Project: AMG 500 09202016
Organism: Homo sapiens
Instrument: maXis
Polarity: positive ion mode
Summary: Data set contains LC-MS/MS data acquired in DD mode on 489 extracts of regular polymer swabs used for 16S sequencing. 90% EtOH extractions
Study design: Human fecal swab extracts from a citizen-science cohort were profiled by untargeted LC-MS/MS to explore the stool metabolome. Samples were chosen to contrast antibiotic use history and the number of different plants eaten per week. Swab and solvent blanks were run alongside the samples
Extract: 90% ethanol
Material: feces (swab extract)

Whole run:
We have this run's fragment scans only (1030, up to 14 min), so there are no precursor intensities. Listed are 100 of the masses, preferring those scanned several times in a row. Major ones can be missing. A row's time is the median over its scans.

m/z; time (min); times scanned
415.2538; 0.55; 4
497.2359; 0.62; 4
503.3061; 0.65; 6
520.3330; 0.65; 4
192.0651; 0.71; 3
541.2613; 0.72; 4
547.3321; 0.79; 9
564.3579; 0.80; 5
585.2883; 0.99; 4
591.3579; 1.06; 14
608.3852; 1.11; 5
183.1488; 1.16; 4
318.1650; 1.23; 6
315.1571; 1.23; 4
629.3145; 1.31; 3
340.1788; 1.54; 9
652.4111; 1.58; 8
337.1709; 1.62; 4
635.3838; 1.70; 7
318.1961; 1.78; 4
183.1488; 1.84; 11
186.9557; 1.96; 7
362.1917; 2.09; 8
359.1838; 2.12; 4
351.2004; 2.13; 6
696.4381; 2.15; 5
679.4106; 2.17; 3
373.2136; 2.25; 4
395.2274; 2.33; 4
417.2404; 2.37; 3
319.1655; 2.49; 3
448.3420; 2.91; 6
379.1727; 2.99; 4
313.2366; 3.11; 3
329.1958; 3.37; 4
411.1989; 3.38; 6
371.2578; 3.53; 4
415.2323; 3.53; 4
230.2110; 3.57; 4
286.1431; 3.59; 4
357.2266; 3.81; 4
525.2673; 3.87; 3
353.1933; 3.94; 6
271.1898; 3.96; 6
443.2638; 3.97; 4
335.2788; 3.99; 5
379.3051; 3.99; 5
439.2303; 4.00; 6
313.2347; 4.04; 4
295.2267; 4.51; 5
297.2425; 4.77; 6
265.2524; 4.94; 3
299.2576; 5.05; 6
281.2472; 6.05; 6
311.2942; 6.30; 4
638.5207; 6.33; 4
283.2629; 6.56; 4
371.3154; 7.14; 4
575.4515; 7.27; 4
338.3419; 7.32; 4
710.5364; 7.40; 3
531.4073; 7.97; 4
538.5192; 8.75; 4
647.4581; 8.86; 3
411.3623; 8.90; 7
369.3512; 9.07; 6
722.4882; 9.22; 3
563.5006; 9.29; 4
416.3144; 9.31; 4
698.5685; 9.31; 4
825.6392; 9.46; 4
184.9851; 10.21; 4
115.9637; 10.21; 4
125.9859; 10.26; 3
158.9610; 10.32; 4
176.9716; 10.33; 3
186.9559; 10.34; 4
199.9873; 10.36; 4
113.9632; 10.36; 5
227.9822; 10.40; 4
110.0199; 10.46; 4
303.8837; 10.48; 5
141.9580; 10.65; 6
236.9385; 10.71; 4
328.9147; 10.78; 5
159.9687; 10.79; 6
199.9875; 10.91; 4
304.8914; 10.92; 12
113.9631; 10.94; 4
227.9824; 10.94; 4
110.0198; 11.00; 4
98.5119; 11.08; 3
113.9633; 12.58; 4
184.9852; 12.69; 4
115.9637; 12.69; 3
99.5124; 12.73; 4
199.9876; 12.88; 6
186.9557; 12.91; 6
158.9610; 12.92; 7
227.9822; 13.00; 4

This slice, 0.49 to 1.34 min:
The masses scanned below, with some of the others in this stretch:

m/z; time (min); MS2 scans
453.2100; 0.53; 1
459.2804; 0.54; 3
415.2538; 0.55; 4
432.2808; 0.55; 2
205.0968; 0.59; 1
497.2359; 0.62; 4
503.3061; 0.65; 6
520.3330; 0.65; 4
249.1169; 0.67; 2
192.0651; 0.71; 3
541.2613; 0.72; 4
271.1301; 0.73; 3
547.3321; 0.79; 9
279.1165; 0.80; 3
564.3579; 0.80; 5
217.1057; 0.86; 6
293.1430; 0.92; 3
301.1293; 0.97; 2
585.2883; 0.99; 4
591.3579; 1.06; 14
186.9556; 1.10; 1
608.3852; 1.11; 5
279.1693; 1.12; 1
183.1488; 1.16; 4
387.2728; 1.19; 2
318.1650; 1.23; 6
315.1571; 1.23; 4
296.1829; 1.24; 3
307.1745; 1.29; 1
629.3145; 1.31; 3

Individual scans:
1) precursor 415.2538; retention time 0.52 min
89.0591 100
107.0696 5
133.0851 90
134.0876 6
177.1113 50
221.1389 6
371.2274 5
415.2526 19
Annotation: C18H38O10, seen as [M+H]+. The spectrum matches Nonaethylene glycol, OCCOCCOCCOCCOCCOCCOCCOCCOCCO (MSI level 2). (Organic oxygen compounds > Organooxygen compounds).
Peak assignments:
- 415.2526 C18H39O10+ precursor
- 371.2274 C16H35O9+ loss of C2H4O
- 177.1113 C8H17O4+ (*CCOCCOCCOCCO)
- 133.0851 C6H13O3+ (*CCOCCOCCO)
- 107.0696 C4H11O3+ (*OCCOCCO)
- 89.0591 C4H9O2+ (*CCOCCO)

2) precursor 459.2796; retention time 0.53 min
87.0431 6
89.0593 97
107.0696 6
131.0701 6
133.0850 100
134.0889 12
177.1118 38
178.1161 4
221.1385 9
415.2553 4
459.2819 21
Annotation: Neutral formula C20H42O11 ([M+H]+); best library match decaethylene glycol, SMILES OCCOCCOCCOCCOCCOCCOCCOCCOCCOCCO. Isomers are not excluded. (Organooxygen compounds).
Peak assignments:
- 459.2819 C20H43O11+ precursor
- 221.1385 C10H21O5+ (*CCOCCOCCOCCOCCO)
- 177.1118 C8H17O4+ (*CCOCCOCCOCCO)
- 133.0850 C6H13O3+ (*CCOCCOCCO)
- 131.0701 C6H11O3+
- 107.0696 C4H11O3+ (*OCCOCCO)
- 89.0593 C4H9O2+ (*CCOCCO)
- 87.0431 C4H7O2+

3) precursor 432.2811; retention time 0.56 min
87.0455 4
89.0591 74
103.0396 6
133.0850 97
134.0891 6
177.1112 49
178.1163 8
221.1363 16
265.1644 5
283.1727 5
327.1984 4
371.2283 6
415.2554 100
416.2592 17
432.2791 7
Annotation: Comes out with scan 1, and together they fit one molecule, C18H38O10, as [M+H]+ there and [M+NH4]+ here. That would make the ion C18H42NO10+.
Peak assignments:
- 432.2791 C18H42NO10+ precursor
- 371.2283 C16H35O9+ loss of C2H7NO
- 177.1112 C8H17O4+
- 133.0850 C6H13O3+
- 103.0396 C4H7O3+
- 89.0591 C4H9O2+

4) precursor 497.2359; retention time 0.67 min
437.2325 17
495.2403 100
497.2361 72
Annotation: Elutes with scan 2, and the two masses fit one molecule, C20H42O11, as [M+H]+ there and [M+K]+ here. That would make the ion C20H42KO11+.

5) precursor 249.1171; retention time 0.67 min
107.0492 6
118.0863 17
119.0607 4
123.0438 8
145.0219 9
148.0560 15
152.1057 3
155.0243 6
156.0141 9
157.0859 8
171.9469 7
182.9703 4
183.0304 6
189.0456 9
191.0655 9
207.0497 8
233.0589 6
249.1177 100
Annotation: Fragments with one fitting formula: 157.0859 C8H13O3+. No formula scored well. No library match.

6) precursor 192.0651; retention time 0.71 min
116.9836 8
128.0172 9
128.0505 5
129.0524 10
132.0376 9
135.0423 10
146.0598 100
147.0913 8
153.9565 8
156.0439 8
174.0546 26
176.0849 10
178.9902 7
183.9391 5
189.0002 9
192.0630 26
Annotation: [M+H]+ of C10H9NO3, probably (2-oxo-2,3-dihydro-1H-indol-3-yl)acetic acid, O=C(O)CC1C(O)=Nc2ccccc21. (p = 0.73). Likely class: Indoles and derivatives. A better scan would help confirm this.
Peak assignments:
- 192.0630 C10H10NO3+ precursor
- 174.0546 C10H8NO2+ loss of H2O
- 156.0439 C10H6NO+ loss of 2 H2O
- 146.0598 C9H8NO+ loss of CH2O2
Possible structures for C10H9NO3 [M+H]+ (probability):
- (2-oxo-2,3-dihydro-1H-indol-3-yl)acetic acid, O=C(O)CC1C(O)=Nc2ccccc21: 73%
- 4-hydroxy-1,2-dihydroquinoline-2-carboxylic acid, O=C(O)C1C=C(O)c2ccccc2N1: 3%
- none of these: 24%

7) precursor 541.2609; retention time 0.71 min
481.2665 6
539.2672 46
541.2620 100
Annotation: Best ion formula, uncertain: C22H46KO12+. This ion alone may not settle the call.

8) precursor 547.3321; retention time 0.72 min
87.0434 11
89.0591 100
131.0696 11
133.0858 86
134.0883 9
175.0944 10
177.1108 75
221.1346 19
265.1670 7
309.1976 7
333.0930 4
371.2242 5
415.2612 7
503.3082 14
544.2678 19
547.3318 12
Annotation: Tentatively dodecaethylene glycol, OCCOCCOCCOCCOCCOCCOCCOCCOCCOCCOCCOCCO (C24H50O13, [M+H]+). (p = 0.68). Likely class: Organooxygen compounds.
Peak assignments:
- 547.3318 C24H51O13+ precursor
- 177.1108 C8H17O4+
- 133.0858 C6H13O3+
- 131.0696 C6H11O3+
- 89.0591 C4H9O2+
- 87.0434 C4H7O2+
Possible structures for C24H50O13 [M+H]+ (probability):
- dodecaethylene glycol, OCCOCCOCCOCCOCCOCCOCCOCCOCCOCCOCCOCCO: 68%
- none of these: 32%

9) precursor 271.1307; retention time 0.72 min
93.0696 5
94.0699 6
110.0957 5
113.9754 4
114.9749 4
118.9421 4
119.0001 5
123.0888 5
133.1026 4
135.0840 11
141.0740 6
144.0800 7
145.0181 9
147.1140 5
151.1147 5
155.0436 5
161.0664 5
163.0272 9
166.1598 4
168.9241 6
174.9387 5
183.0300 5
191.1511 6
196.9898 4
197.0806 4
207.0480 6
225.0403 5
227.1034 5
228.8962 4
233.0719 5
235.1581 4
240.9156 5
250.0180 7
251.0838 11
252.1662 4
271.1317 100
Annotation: Fragments with one fitting formula: 110.0957 C7H12N+, 93.0696 C7H9+. No formula scored well. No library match.

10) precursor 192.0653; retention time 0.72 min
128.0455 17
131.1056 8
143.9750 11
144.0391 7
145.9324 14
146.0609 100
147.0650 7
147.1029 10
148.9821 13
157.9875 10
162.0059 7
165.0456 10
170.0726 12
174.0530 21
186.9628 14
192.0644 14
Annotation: Best ion formula, uncertain: C10H10NO3+. A better scan would help confirm this.

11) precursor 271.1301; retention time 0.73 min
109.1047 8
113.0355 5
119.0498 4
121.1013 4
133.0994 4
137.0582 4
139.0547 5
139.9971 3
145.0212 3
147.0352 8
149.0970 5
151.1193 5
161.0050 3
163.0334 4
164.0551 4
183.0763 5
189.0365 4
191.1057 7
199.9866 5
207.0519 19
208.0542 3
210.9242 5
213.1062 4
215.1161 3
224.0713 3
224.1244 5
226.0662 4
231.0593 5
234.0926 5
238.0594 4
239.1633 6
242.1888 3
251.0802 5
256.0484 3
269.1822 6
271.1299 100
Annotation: Best ion formula, uncertain: C15H20NaO3+.

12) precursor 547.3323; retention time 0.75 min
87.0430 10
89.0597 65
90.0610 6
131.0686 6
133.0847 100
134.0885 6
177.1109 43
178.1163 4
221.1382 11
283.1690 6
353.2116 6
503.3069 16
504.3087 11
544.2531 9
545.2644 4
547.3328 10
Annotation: [M+H]+ of C24H50O13, probably dodecaethylene glycol, OCCOCCOCCOCCOCCOCCOCCOCCOCCOCCOCCOCCO. A better scan would help confirm this. (p = 0.76).
Peak assignments:
- 547.3328 C24H51O13+ precursor
- 503.3069 C22H47O12+ loss of C2H4O
- 283.1690 C19H23O2+
- 221.1382 C10H21O5+ (*CCOCCOCCOCCOCCO)
- 177.1109 C8H17O4+ (*CCOCCOCCOCCO)
- 133.0847 C6H13O3+ (*CCOCCOCCO)
- 89.0597 C4H9O2+ (*CCOCCO)
- 87.0430 C4H7O2+
Possible structures for C24H50O13 [M+H]+ (probability):
- dodecaethylene glycol, OCCOCCOCCOCCOCCOCCOCCOCCOCCOCCOCCOCCO: 76%
- OCCOCCOCCOCCOCCOCCCCOCCOCCOCCOCCOCCOO: 6%
- none of these: 18%

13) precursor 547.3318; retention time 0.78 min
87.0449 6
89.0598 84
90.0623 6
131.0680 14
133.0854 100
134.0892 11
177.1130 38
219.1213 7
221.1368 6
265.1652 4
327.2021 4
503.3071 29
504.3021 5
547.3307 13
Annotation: Tentatively dodecaethylene glycol, OCCOCCOCCOCCOCCOCCOCCOCCOCCOCCOCCOCCO (C24H50O13, [M+H]+). (p = 0.69). Likely class: Organooxygen compounds.
Peak assignments:
- 547.3307 C24H51O13+ precursor
- 503.3071 C22H47O12+ loss of C2H4O
- 221.1368 C10H21O5+
- 219.1213 C10H19O5+
- 133.0854 C6H13O3+
- 89.0598 C4H9O2+
Possible structures for C24H50O13 [M+H]+ (probability):
- dodecaethylene glycol, OCCOCCOCCOCCOCCOCCOCCOCCOCCOCCOCCOCCO: 69%
- none of these: 31%

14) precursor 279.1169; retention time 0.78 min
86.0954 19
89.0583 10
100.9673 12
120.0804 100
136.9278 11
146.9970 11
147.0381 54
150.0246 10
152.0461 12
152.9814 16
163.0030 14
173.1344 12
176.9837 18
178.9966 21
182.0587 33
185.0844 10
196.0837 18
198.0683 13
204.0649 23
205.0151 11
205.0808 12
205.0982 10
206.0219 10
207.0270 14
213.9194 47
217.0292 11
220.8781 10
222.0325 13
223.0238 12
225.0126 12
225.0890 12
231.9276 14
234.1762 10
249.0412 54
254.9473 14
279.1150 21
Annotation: Fragments with one fitting formula: 120.0804 C8H10N+, 86.0954 C5H12N+. Possible markers: 120.0804 (phenylalanine immonium), 86.0954 (leucine or isoleucine immonium). No formula scored well. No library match.

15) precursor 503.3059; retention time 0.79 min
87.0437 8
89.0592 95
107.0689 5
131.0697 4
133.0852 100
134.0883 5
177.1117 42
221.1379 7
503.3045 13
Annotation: Level 2: undecaethylene glycol | C22H46O12 | [M+H]+ | OCCOCCOCCOCCOCCOCCOCCOCCOCCOCCOCCO. Compound class: Organooxygen compounds.
Peak assignments:
- 503.3045 C22H47O12+ precursor
- 221.1379 C10H21O5+ (*CCOCCOCCOCCOCCO)
- 177.1117 C8H17O4+ (*CCOCCOCCOCCO)
- 133.0852 C6H13O3+ (*CCOCCOCCO)
- 131.0697 C6H11O3+
- 89.0592 C4H9O2+ (*CCOCCO)
- 87.0437 C4H7O2+

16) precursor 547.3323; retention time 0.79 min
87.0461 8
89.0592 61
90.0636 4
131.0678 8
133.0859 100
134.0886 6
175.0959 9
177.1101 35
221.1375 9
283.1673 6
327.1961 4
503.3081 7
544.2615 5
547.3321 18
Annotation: [M+H]+ of C24H50O13, probably dodecaethylene glycol, OCCOCCOCCOCCOCCOCCOCCOCCOCCOCCOCCOCCO. A better scan would help confirm this. (p = 0.77).
Peak assignments:
- 547.3321 C24H51O13+ precursor
- 283.1673 C19H23O2+
- 221.1375 C10H21O5+ (*CCOCCOCCOCCOCCO)
- 175.0959 C8H15O4+
- 133.0859 C6H13O3+ (*CCOCCOCCO)
- 89.0592 C4H9O2+ (*CCOCCO)
Possible structures for C24H50O13 [M+H]+ (probability):
- dodecaethylene glycol, OCCOCCOCCOCCOCCOCCOCCOCCOCCOCCOCCOCCO: 77%
- OCCOCCOCCOCCOCCOCCCCOCCOCCOCCOCCOCCOO: 4%
- none of these: 19%

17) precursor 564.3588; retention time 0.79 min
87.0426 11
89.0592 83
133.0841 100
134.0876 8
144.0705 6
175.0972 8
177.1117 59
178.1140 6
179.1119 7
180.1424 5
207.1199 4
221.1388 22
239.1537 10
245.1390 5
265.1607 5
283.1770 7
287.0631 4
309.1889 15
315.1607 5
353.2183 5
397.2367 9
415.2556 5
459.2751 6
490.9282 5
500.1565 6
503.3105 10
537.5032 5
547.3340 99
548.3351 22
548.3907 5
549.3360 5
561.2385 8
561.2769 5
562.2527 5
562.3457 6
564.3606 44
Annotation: Comes out with scan 12, and together they fit one molecule, C24H50O13, as [M+H]+ there and [M+NH4]+ here. That would make the ion C24H54NO13+.

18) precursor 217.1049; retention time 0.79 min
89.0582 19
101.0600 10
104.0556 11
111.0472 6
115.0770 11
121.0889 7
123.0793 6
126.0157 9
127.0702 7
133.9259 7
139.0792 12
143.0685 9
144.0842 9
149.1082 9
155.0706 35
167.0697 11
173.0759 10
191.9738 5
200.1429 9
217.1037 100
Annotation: No formula scored well. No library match.

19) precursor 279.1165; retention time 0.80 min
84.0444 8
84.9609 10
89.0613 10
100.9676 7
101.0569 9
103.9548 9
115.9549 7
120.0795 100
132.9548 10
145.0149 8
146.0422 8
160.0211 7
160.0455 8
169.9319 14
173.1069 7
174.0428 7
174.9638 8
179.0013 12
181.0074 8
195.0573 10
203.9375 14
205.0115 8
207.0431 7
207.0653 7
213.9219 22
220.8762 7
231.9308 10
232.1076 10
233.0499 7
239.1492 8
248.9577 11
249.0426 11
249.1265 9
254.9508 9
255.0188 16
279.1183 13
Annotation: Fragments with one fitting formula: 173.1069 C11H13N2+, 84.0444 C4H6NO+. No formula scored well. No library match.

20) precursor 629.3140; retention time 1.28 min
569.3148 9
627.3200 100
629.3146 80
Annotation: Ion formula C26H54KO14+; adduct and structure open. This ion alone may not settle the call.

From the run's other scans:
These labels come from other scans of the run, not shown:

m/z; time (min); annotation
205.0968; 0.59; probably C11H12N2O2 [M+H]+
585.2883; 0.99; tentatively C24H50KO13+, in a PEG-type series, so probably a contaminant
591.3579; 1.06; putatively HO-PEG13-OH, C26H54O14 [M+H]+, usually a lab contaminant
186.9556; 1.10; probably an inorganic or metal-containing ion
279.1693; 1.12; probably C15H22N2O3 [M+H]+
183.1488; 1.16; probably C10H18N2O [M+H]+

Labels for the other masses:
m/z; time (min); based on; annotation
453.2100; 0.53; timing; probably [M+K]+ of the molecule that gives 415.2538 (putatively Nonaethylene glycol), usually a lab contaminant
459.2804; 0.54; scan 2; putatively decaethylene glycol, C20H42O11 [M+H]+, usually a lab contaminant
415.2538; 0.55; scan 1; putatively Nonaethylene glycol, C18H38O10 [M+H]+, usually a lab contaminant
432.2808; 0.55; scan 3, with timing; probably [M+NH4]+ of the molecule that gives 415.2538 (putatively Nonaethylene glycol), usually a lab contaminant
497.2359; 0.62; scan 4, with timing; probably [M+K]+ of the molecule that gives 459.2804 (putatively decaethylene glycol), usually a lab contaminant
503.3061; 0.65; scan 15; putatively undecaethylene glycol, C22H46O12 [M+H]+, usually a lab contaminant
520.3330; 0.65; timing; probably [M+NH4]+ of the molecule that gives 503.3061 (putatively undecaethylene glycol), usually a lab contaminant
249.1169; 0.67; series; probably an ethoxylated polymer, in a series with steps of C2H4O
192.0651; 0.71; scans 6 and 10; likely (2-oxo-2,3-dihydro-1H-indol-3-yl)acetic acid, C10H9NO3 [M+H]+
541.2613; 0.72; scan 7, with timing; probably [M+K]+ of the molecule that gives 503.3061 (putatively undecaethylene glycol), usually a lab contaminant
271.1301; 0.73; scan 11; tentatively C15H20NaO3+, in a PEG-type series, so probably a contaminant
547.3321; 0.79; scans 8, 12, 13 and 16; likely dodecaethylene glycol, C24H50O13 [M+H]+, usually a lab contaminant
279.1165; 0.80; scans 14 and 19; not assigned
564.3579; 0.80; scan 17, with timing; probably [M+NH4]+ of the molecule that gives 547.3321 (likely dodecaethylene glycol), usually a lab contaminant
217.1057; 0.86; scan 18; not assigned
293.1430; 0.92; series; probably an ethoxylated polymer, in a series with steps of C2H4O
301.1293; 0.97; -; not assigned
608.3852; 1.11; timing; probably [M+NH4]+ of the molecule that gives 591.3579 (putatively HO-PEG13-OH), usually a lab contaminant
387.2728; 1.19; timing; probably [2M+Na]+ of the molecule that gives 183.1488 (C10H18N2O)
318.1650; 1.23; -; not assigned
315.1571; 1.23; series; probably an ethoxylated polymer, in a series with steps of C2H4O
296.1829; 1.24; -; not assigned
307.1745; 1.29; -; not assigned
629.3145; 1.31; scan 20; probably C26H54KO14+, in a PEG-type series, so probably a contaminant

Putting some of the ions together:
- At 0.54 min, 2 masses probably come from one molecule, putatively decaethylene glycol (C20H42O11), usually a lab contaminant: 459.2804 [M+H]+ and 497.2359 [M+K]+.
- At 0.55 min, 3 masses probably come from one molecule, putatively Nonaethylene glycol (C18H38O10), usually a lab contaminant: 415.2538 [M+H]+, 432.2808 [M+NH4]+ and 453.2100 [M+K]+.
- At 0.65 min, 3 masses probably come from one molecule, putatively undecaethylene glycol (C22H46O12), usually a lab contaminant: 503.3061 [M+H]+, 520.3330 [M+NH4]+ and 541.2613 [M+K]+.
- At 0.79 min, 2 masses probably come from one molecule, likely dodecaethylene glycol (C24H50O13), usually a lab contaminant: 547.3321 [M+H]+ and 564.3579 [M+NH4]+.
- At 1.06 min, 2 masses probably come from one molecule, putatively HO-PEG13-OH (C26H54O14), usually a lab contaminant: 591.3579 [M+H]+ and 608.3852 [M+NH4]+.
- At 1.16 min, 2 masses probably come from one molecule, C10H18N2O: 183.1488 [M+H]+ and 387.2728 [2M+Na]+.